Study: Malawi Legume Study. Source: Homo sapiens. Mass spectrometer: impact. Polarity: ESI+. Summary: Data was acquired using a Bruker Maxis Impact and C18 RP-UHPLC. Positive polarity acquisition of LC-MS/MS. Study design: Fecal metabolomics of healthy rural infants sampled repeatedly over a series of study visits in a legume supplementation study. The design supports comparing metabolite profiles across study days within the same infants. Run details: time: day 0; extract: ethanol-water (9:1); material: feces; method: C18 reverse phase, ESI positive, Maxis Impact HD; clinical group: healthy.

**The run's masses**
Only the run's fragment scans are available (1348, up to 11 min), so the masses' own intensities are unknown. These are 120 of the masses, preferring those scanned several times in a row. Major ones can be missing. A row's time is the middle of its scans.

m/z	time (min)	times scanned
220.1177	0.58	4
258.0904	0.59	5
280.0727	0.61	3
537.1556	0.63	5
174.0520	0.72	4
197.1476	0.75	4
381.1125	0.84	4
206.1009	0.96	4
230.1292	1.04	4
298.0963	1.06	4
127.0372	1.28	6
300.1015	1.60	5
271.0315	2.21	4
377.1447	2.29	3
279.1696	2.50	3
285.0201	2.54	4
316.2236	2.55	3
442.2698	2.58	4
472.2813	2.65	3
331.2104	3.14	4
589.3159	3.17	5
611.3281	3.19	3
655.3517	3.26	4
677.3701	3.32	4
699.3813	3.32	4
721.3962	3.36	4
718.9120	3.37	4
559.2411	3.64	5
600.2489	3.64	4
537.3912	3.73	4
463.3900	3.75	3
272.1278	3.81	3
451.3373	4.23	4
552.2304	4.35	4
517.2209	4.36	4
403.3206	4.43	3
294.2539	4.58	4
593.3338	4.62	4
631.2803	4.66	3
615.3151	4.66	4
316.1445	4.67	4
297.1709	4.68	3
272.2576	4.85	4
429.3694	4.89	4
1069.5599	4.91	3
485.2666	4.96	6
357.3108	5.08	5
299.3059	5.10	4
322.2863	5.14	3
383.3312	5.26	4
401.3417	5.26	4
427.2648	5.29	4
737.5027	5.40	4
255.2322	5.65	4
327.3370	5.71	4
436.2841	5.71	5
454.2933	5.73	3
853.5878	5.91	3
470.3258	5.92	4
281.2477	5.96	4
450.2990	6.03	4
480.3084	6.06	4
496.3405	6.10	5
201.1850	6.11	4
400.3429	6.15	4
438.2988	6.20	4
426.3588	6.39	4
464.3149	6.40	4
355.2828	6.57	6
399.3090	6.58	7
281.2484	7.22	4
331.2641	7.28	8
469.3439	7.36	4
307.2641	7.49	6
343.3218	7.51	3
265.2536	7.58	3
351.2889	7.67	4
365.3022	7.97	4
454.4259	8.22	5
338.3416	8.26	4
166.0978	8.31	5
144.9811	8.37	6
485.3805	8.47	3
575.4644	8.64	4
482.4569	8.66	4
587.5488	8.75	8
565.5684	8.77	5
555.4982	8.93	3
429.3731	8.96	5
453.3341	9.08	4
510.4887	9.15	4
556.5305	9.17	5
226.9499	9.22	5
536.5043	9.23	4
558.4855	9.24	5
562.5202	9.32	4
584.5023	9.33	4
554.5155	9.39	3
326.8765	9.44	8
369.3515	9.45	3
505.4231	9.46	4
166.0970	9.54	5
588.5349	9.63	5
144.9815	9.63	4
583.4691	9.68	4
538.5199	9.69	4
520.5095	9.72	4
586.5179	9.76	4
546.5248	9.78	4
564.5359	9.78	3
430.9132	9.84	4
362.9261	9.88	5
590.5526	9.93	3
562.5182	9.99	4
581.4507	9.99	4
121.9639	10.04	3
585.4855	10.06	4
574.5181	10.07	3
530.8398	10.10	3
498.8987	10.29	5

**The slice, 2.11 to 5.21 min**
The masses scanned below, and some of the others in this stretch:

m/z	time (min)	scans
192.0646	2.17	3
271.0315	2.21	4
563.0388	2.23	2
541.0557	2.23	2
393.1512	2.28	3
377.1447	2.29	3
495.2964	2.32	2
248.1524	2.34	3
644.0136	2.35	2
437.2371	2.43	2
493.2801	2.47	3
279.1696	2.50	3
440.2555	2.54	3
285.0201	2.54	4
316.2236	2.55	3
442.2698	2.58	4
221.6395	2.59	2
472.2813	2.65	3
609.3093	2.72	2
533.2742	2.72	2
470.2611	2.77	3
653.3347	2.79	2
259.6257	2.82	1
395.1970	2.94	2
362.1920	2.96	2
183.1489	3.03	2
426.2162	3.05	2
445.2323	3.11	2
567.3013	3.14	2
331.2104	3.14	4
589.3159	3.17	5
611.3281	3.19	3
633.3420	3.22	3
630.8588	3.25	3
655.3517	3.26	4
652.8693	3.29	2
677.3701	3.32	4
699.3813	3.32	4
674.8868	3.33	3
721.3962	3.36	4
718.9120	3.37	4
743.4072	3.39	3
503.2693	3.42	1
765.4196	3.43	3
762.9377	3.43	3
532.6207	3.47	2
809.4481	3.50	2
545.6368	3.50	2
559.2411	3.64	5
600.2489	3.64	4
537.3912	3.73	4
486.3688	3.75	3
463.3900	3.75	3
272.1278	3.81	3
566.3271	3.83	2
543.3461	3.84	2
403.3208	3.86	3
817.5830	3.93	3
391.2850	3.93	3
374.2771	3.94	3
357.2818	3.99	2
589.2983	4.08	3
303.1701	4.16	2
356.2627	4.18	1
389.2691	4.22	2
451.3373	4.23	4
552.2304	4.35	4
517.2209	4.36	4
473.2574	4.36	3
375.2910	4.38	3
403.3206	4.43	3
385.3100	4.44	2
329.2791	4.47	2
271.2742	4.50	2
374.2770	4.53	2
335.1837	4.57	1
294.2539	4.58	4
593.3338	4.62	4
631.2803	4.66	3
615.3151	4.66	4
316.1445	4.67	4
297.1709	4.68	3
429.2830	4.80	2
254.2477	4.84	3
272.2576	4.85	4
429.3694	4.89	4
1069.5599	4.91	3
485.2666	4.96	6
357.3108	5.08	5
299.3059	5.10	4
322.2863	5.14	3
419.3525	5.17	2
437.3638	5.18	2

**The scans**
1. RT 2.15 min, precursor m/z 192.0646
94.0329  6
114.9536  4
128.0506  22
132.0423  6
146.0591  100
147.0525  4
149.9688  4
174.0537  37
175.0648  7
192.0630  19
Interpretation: [M+H]+ of C10H9NO3; best candidate, uncertain: (2-oxo-2,3-dihydro-1H-indol-3-yl)acetic acid, O=C(O)CC1C(O)=Nc2ccccc21. A better scan would help confirm this. Confidence 0.53.
Peaks:
- 146.0591 C9H8NO+
- 174.0537 C10H8NO2+
- 192.0630 C10H10NO3+ precursor
Candidates for C10H9NO3 [M+H]+, with the chance of each:
- (2-oxo-2,3-dihydro-1H-indol-3-yl)acetic acid, O=C(O)CC1C(O)=Nc2ccccc21: 0.53
- 5-hydroxyindole-3-acetic acid, O=C(O)Cc1c[nH]c2ccc(O)cc12: 0.04
- something else: 0.43

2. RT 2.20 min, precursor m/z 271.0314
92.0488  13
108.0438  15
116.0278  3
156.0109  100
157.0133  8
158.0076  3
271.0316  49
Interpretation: Putatively sulfamethizole (C9H10N4O2S2, [M+H]+): Cc1nnc(NS(=O)(=O)c2ccc(N)cc2)s1. (Benzene and substituted derivatives).
Peaks:
- 92.0488 C6H6N+ (piece *c1ccc(N)cc1)
- 108.0438 C6H6NO+
- 116.0278 C3H6N3S+
- 156.0109 C6H6NO2S+ (piece *S(=O)(=O)c1ccc(N)cc1)
- 271.0316 C9H11N4O2S2+ precursor

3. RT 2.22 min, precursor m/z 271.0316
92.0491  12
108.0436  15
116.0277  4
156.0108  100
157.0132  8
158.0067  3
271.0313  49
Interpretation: Level 2: sulfamethizole | C9H10N4O2S2 | [M+H]+ | Cc1nnc(NS(=O)(=O)c2ccc(N)cc2)s1 A positional isomer or stereoisomer could give the same spectrum. Compound class: Benzenoids > Benzene and substituted derivatives.
Peaks:
- 92.0491 C6H6N+ (piece *c1ccc(N)cc1)
- 108.0436 C6H6NO+
- 116.0277 C3H6N3S+
- 156.0108 C6H6NO2S+ (piece *S(=O)(=O)c1ccc(N)cc1)
- 271.0313 C9H11N4O2S2+ precursor

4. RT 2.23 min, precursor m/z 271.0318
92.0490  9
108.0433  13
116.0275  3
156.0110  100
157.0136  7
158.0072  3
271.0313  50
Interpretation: C9H10N4O2S2, seen as [M+H]+. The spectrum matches sulfamethizole, c1(S(=O)(=O)Nc2nnc(C)s2)ccc(N)cc1 (MSI level 2). Compound class: Benzenoids / Benzene and substituted derivatives.
Peaks:
- 92.0490 C6H6N+ (piece *c1ccc(N)cc1)
- 116.0275 C3H6N3S+
- 156.0110 C6H6NO2S+ (piece *S(=O)(=O)c1ccc(N)cc1)
- 271.0313 C9H11N4O2S2+ precursor

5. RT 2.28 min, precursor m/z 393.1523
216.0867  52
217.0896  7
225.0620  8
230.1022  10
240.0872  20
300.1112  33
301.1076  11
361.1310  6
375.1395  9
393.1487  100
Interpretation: [M+H]+ of C16H20N6O6; best candidate, uncertain: COC(=O)NC(C(=O)OC)C(O)Cc1c(C)nc2n(C)c3nc[nH]c3c(=O)n12. Confidence 0.62.
Peaks:
- 225.0620 C8H9N4O4+
- 375.1395 C16H19N6O5+
- 393.1487 C16H21N6O6+ precursor
Candidates for C16H20N6O6 [M+H]+, with the chance of each:
- COC(=O)NC(C(=O)OC)C(O)Cc1c(C)nc2n(C)c3nc[nH]c3c(=O)n12: 0.62
- COC(=O)NC(CC(O)c1c(C)nc2n(C)c3nc[nH]c3c(=O)n12)C(=O)OC (in silico): 0.03
- something else: 0.35

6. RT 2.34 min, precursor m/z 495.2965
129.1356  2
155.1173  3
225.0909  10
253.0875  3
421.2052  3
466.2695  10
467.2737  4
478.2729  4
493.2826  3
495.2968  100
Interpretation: C28H39N4O4+; most likely C28H38N4O4 as [M+H]+. No structure assigned. Confidence 0.94.
Peaks:
- 155.1173 C8H15N2O+
- 225.0909 C15H13O2+
- 253.0875 C19H11N+•
- 466.2695 C27H36N3O4+
- 495.2968 C28H39N4O4+ precursor
Candidates for C28H38N4O4 [M+H]+, with the chance of each:
- O=C1CC2NCCCNCCCCN(CCCN1)C(=O)CCc1ccc(O)c(c1)Oc1ccc2cc1 (in silico): 0.08
- O=C1CC2NCCCNCCCCN(CCCN1)C(=O)C(Cc1ccc(O)cc1)c1cc2ccc1O (in silico): 0.03
- something else: 0.89

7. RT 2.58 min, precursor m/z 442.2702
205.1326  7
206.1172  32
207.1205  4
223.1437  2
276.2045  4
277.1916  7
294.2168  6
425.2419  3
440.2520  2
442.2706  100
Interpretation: C25H36N3O4+; most likely C25H35N3O4 as [M+H]+. No structure assigned. Confidence 0.88. Class: Phenols.
Peaks:
- 205.1326 C12H17N2O+
- 206.1172 C12H16NO2+
- 223.1437 C12H19N2O2+
- 277.1916 C16H25N2O2+
- 294.2168 C16H28N3O2+
- 425.2419 C25H33N2O4+
- 442.2706 C25H36N3O4+ precursor
Candidates for C25H35N3O4 [M+H]+, with the chance of each:
- NCCCCN(CCCNC(=O)CCc1ccc(O)cc1)C(=O)CCc1ccc(O)cc1 (in silico): 0.11
- O=C(CCc1ccc(O)cc1)NCCCCNCCCNC(=O)CCc1ccc(O)cc1 (in silico): 0.05
- something else: 0.84

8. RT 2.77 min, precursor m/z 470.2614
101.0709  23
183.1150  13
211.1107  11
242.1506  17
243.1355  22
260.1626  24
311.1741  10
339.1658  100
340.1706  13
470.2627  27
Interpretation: C21H36N5O7+; most likely C21H35N5O7 as [M+H]+. No structure assigned. Confidence 0.95. Class: Polypeptides.
Peaks:
- 101.0709 C4H9N2O+
- 211.1107 C15H15O+
- 243.1355 C14H17N3O+•
- 311.1741 C19H23N2O2+
- 339.1658 C15H23N4O5+
- 470.2627 C21H36N5O7+ precursor
Candidates for C21H35N5O7 [M+H]+, with the chance of each:
- CC(C)CC(NC(=O)C(CCC(N)=O)NC(=O)C(NC(=O)C1CCC(=O)N1)C(C)C)C(=O)O (in silico): 0.12
- CCC(C)C(NC(=O)C(CCC(N)=O)NC(=O)C(NC(=O)C1CCC(=O)N1)C(C)C)C(=O)O (in silico): 0.07
- something else: 0.81

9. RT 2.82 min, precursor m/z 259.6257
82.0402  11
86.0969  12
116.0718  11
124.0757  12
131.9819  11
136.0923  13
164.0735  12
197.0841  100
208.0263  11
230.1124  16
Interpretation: No confident formula. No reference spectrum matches.

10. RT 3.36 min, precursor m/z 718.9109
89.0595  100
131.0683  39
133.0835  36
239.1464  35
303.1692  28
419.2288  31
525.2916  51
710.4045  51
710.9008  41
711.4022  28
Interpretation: Fragments with one fitting formula: 89.0595 C4H9O2+. No confident formula. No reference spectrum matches.

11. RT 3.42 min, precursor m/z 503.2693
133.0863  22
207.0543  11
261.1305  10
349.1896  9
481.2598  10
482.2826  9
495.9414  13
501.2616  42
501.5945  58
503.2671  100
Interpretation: Fragments with one fitting formula: 133.0863 C6H13O3+. No confident formula. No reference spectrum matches.

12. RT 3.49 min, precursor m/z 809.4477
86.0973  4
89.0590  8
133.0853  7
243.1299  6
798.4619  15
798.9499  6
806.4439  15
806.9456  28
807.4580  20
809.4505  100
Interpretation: Fragments with one fitting formula: 89.0590 C4H9O2+. No confident formula. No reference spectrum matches.

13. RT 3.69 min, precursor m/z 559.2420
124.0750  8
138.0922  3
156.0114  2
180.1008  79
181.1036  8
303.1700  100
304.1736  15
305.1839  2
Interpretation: Best formula C33H35FN2O3S as [M+H]+; not identified further.
Peaks:
- 124.0750 C7H10NO+
- 180.1008 C10H14NO2+
- 303.1700 C17H23N2O3+

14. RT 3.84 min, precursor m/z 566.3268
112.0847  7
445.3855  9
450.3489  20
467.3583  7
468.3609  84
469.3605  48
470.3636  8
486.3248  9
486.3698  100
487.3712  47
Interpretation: C29H48N3O6S+; most likely C29H47N3O6S as [M+H]+. No structure assigned.

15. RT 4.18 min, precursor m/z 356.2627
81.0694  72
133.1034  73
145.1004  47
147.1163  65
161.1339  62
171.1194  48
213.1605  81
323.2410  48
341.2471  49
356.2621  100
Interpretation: Fragments with one fitting formula: 147.1163 C11H15+, 145.1004 C11H13+, 81.0694 C6H9+. No confident formula. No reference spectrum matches.

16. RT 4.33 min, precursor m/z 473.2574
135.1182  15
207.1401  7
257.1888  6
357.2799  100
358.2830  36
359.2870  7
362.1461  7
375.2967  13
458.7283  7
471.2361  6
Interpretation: Tentatively Ursodeoxycholic acid 3-sulfate, CC(CCC(=O)O)C1CCC2C3C(O)CC4CC(OS(=O)(=O)O)CCC4(C)C3CCC12C or a related isomer (C24H40O7S, [M+H]+). Confidence 0.58. Class: Steroids and steroid derivatives.
Peaks:
- 207.1401 C10H23O2S+
- 257.1888 C18H25O+
- 357.2799 C21H41O2S+

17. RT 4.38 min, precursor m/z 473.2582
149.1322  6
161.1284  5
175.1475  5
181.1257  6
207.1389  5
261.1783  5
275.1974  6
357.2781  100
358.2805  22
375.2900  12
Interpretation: Composition C24H41O7S+; not identified further. A better scan would help confirm this. Much of the strong signal is not assigned to this ion.

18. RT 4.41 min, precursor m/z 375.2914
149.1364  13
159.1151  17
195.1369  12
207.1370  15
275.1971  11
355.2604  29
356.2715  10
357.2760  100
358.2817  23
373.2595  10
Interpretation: Ion formula probably C24H39O3+. Confidence 0.81.
Peaks:
- 195.1369 C12H19O2+
- 207.1370 C13H19O2+
- 357.2760 C24H37O2+

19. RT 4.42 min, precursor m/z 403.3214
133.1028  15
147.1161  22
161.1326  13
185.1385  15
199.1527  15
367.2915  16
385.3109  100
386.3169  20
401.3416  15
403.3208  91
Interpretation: Composition C26H43O3+; not identified further.

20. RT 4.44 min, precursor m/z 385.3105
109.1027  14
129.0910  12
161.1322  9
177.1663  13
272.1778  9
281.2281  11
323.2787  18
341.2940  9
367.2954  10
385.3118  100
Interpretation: Composition C26H41O2+; not identified further. A better scan would help confirm this.

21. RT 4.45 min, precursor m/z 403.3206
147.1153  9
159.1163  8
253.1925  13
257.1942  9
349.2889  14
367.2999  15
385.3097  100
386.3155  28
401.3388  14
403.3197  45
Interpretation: Tentatively CC(CCC(O)CCO)C1CCC2C3C(O)CC4CC(O)CCC4(C)C3CC(O)C12C or a related isomer (C26H46O5, [M+H-2H2O]+). Confidence 0.63. Class: Steroids and steroid derivatives.
Peaks:
- 159.1163 C12H15+
- 349.2889 C26H37+
- 367.2999 C26H39O+
- 385.3097 C26H41O2+
- 403.3197 C26H43O3+ precursor

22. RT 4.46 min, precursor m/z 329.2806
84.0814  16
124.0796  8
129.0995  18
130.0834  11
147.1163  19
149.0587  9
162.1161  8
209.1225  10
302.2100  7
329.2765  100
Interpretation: Fragments with one fitting formula: 84.0814 C5H10N+. No confident formula. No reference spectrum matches.

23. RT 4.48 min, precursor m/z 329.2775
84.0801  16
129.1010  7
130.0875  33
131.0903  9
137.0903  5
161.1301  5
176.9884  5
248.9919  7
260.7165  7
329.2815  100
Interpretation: Fragments with one fitting formula: 84.0801 C5H10N+. No confident formula. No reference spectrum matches.

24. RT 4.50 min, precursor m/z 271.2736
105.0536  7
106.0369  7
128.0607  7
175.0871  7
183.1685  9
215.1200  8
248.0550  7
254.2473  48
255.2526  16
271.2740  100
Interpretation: [M+H]+ of C16H34N2O; probably putrescine-C12:0, CCCCCCCCCCCC(=O)NCCCCN or a near isomer.

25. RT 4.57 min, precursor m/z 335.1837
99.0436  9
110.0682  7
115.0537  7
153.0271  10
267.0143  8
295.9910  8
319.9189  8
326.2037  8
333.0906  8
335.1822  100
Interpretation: Ion formula probably C17H28NaO5+.

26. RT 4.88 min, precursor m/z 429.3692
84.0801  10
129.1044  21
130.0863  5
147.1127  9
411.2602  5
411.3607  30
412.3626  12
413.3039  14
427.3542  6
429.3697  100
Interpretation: Fragments with one fitting formula: 130.0863 C6H12NO2+, 84.0801 C5H10N+. No confident formula. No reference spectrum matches.

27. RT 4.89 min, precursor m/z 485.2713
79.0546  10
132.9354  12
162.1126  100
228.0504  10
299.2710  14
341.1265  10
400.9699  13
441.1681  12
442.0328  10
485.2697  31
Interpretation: Fragments with one fitting formula: 162.1126 C7H16NO3+, 79.0546 C6H7+. No confident formula. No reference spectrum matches.

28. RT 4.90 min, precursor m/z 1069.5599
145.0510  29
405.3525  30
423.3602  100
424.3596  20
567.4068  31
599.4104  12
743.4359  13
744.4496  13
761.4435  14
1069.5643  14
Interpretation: [M+H]+ of C54H84O21; probably Soyasaponin bg, CC1=C(O)C(=O)CC(OC2CC(C)(C)CC3C4=CCC5C6(C)CCC(OC7OC(C(=O)O)C(O)C(O)C7OC7OC(CO)C(O)C(O)C7OC7OC(C)C(O)C(O)C7O)C(C)(CO)C6CCC5(C)C4(C)CCC23C)O1 or a near isomer. A better scan would help confirm this. Confidence 0.76.
Peaks:
- 405.3525 C30H45+
- 423.3602 C30H47O+
- 599.4104 C40H55O4+
- 743.4359 C42H63O11+
- 761.4435 C42H65O12+
- 1069.5643 C54H85O21+ precursor

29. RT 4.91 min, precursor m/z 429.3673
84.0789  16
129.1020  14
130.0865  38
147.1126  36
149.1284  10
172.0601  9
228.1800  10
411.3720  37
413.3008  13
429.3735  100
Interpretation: Fragments with one fitting formula: 147.1126 C6H15N2O2+, 130.0865 C6H12NO2+. No confident formula. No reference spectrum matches.

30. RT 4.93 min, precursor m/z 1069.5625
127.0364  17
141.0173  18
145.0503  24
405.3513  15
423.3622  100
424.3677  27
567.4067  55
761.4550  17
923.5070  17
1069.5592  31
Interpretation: Tentatively Soyasaponin bg, CC1=C(O)C(=O)CC(OC2CC(C)(C)CC3C4=CCC5C6(C)CCC(OC7OC(C(=O)O)C(O)C(O)C7OC7OC(CO)C(O)C(O)C7OC7OC(C)C(O)C(O)C7O)C(C)(CO)C6CCC5(C)C4(C)CCC23C)O1 or a related isomer (C54H84O21, [M+H]+). Confidence 0.56.
Peaks:
- 141.0173 C6H5O4+
- 405.3513 C30H45+
- 423.3622 C30H47O+
- 761.4550 C35H69O17+
- 1069.5592 C54H85O21+ precursor

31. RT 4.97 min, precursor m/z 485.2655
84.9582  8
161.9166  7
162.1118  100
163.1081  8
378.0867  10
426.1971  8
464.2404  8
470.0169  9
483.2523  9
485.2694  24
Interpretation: Ion formula probably C23H43NaO7P+. Another ion of the same compound would help confirm this. Much of the strong signal is not assigned to this ion.

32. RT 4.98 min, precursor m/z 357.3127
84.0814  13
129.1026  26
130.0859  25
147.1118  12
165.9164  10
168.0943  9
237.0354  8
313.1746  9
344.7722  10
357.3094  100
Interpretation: Ion formula probably C20H41N2O3+.

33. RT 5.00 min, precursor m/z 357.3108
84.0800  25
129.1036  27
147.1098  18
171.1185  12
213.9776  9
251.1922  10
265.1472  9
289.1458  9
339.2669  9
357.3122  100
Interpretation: Ion formula probably C20H41N2O3+.

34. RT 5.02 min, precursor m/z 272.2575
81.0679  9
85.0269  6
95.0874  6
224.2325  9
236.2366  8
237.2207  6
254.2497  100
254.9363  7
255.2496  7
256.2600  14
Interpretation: Ion formula probably C16H34NO2+.

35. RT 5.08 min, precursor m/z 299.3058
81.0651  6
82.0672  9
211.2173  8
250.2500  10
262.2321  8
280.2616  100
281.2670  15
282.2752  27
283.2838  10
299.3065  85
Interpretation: Composition C18H39N2O+; not identified further.

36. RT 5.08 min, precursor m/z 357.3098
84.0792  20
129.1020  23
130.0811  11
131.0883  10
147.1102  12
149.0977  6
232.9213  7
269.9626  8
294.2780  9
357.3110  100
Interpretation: Tentatively Lys-C14:0, CCCCCCCCCCCCCC(=O)NC(CCCCN)C(=O)O or a related isomer (C20H40N2O3, [M+H]+).

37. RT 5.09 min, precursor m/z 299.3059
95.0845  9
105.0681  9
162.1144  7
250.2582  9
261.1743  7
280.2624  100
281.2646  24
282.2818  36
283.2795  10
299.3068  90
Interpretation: Ion formula probably C18H39N2O+.

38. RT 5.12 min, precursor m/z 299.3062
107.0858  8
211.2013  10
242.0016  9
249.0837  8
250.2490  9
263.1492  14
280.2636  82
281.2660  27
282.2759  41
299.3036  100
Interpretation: C18H39N2O+; most likely C18H38N2O as [M+H]+. No structure assigned.

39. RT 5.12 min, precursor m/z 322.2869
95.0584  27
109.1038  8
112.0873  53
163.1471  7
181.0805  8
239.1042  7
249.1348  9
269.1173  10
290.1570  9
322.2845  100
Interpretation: Composition C19H36N3O+; not identified further. A better scan would help confirm this.

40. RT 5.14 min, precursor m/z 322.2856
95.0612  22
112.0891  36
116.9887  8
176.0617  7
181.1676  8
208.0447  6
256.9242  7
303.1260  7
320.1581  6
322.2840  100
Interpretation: C19H36N3O+; most likely C19H35N3O as [M+H]+. No structure assigned.

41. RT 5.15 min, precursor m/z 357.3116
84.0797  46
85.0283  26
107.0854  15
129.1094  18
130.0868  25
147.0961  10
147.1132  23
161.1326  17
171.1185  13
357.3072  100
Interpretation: Fragments with one fitting formula: 130.0868 C6H12NO2+, 107.0854 C8H11+, 85.0283 C4H5O2+, 84.0797 C5H10N+. Tentative formulas, best first: C20H41N2O3+ 0.41. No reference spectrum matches.

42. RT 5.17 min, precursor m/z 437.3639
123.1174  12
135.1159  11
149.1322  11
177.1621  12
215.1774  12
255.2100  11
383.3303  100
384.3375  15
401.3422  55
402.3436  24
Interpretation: Level 3: C27H48O4 | [M+H]+ | 5beta-Cholestane-3alpha,7alpha,12alpha,26-tetrol or isomer | C(O)C(C)CCCC(C)C1CCC2C3C(O)CC4CC(O)CCC4(C)C3CC(O)C12C. Compound class: Lipids and lipid-like molecules > Steroids and steroid derivatives.
Peaks:
- 135.1159 C10H15+
- 149.1322 C11H17+
- 383.3303 C27H43O+
- 384.3375 C27H44O+•
- 401.3422 C27H45O2+

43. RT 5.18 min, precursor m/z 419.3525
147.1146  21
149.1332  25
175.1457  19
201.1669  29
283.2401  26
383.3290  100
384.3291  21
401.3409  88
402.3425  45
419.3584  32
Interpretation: Elutes with scan 42, and together they fit one molecule, C27H48O4, as [M+H]+ there and [M+H-H2O]+ here. That would make the ion C27H47O3+.

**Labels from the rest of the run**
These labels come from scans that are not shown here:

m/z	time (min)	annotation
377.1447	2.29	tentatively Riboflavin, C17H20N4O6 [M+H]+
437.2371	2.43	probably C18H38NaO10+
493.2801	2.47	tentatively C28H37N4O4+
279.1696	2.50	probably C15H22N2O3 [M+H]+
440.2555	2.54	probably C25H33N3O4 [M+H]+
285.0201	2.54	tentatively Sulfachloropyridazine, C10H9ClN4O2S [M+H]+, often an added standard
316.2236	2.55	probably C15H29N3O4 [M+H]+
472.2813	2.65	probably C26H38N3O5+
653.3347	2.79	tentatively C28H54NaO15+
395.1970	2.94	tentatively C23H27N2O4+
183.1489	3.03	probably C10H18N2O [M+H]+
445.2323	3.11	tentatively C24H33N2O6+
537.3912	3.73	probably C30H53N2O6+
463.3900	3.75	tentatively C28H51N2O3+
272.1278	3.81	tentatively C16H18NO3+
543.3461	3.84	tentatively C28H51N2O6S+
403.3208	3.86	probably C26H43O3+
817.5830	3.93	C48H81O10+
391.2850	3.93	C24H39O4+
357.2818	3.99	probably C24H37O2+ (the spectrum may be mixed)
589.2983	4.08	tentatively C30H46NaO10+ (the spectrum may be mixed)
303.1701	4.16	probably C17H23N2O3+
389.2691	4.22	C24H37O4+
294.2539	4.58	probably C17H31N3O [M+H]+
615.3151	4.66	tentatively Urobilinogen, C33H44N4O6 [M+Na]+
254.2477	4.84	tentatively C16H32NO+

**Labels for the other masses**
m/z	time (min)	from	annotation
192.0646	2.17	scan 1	tentatively (2-oxo-2,3-dihydro-1H-indol-3-yl)acetic acid, C10H9NO3 [M+H]+
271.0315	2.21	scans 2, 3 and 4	putatively sulfamethizole, C9H10N4O2S2 [M+H]+, often an added standard
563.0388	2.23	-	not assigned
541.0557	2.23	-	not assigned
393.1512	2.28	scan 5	tentatively COC(=O)NC(C(=O)OC)C(O)Cc1c(C)nc2n(C)c3nc[nH]c3c(=O)n12, C16H20N6O6 [M+H]+
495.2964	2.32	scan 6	probably C28H38N4O4 [M+H]+
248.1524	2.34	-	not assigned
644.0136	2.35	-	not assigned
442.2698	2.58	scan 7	probably C25H35N3O4 [M+H]+
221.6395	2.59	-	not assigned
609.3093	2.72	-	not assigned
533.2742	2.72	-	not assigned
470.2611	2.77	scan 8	probably C21H35N5O7 [M+H]+
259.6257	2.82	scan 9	not assigned
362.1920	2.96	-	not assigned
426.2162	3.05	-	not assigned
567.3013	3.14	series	probably a PEG-type polymer or detergent, in a series with steps of C2H4O
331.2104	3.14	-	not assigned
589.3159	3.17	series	probably a PEG-type polymer or detergent, in a series with steps of C2H4O
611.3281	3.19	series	probably a PEG-type polymer or detergent, in a series with steps of C2H4O
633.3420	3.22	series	probably a PEG-type polymer or detergent, in a series with steps of C2H4O
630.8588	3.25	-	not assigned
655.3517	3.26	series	probably a PEG-type polymer or detergent, in a series with steps of C2H4O
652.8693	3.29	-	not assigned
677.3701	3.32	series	probably a PEG-type polymer or detergent, in a series with steps of C2H4O
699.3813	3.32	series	probably a PEG-type polymer or detergent, in a series with steps of C2H4O
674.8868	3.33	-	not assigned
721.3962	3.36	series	probably a PEG-type polymer or detergent, in a series with steps of C2H4O
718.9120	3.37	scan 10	not assigned
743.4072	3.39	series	probably a PEG-type polymer or detergent, in a series with steps of C2H4O
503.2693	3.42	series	probably a PEG-type polymer or detergent, in a series with steps of C2H4O
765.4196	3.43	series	probably a PEG-type polymer or detergent, in a series with steps of C2H4O
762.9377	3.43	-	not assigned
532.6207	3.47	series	probably a PEG-type polymer or detergent, in a series with steps of C2H4O
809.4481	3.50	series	probably a PEG-type polymer or detergent, in a series with steps of C2H4O
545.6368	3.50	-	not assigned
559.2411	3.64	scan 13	probably C33H35FN2O3S [M+H]+
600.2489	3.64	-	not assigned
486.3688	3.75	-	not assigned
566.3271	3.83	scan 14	probably C29H47N3O6S [M+H]+
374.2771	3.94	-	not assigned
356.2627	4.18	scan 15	not assigned
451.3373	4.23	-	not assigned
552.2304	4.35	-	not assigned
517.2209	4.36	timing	probably [M+2Na-H]+ of the molecule that gives 473.2574 (tentatively Ursodeoxycholic acid 3-sulfate or an isomer)
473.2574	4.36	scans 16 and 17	tentatively Ursodeoxycholic acid 3-sulfate or an isomer, C24H40O7S [M+H]+
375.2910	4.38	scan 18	tentatively C24H39O3+
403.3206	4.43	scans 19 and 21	tentatively CC(CCC(O)CCO)C1CCC2C3C(O)CC4CC(O)CCC4(C)C3CC(O)C12C or an isomer, C26H46O5 [M+H-2H2O]+
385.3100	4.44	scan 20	probably C26H41O2+
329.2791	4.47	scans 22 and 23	not assigned
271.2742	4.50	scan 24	likely putrescine-C12:0 or an isomer, C16H34N2O [M+H]+
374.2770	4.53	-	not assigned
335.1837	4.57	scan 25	tentatively C17H28NaO5+
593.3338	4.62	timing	probably [M+H]+ of the molecule that gives 615.3151 (tentatively Urobilinogen)
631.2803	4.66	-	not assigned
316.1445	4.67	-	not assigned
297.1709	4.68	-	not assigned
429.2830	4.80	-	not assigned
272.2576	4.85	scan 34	tentatively C16H34NO2+
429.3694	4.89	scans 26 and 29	not assigned
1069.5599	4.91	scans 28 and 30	likely Soyasaponin bg or an isomer, C54H84O21 [M+H]+
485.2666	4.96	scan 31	tentatively C23H43NaO7P+ (the spectrum may be mixed)
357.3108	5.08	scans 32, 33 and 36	tentatively Lys-C14:0 or an isomer, C20H40N2O3 [M+H]+
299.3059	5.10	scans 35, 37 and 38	probably C18H38N2O [M+H]+
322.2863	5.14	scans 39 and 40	probably C19H35N3O [M+H]+
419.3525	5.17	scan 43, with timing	probably [M+H-H2O]+ of the molecule that gives 437.3638 (C27H48O4)
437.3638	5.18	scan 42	tentatively 5beta-Cholestane-3alpha,7alpha,12alpha,26-tetrol or an isomer, C27H48O4 [M+H]+

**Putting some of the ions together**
- At 4.36 min, 2 masses probably come from one molecule, tentatively Ursodeoxycholic acid 3-sulfate or an isomer (C24H40O7S): 473.2574 [M+H]+ and 517.2209 [M+2Na-H]+.
- At 4.66 min, 2 masses probably come from one molecule, tentatively Urobilinogen (C33H44N4O6): 615.3151 [M+Na]+ and 593.3338 [M+H]+.
- At 5.18 min, 2 masses probably come from one molecule, tentatively 5beta-Cholestane-3alpha,7alpha,12alpha,26-tetrol or an isomer (C27H48O4): 437.3638 [M+H]+ and 419.3525 [M+H-H2O]+.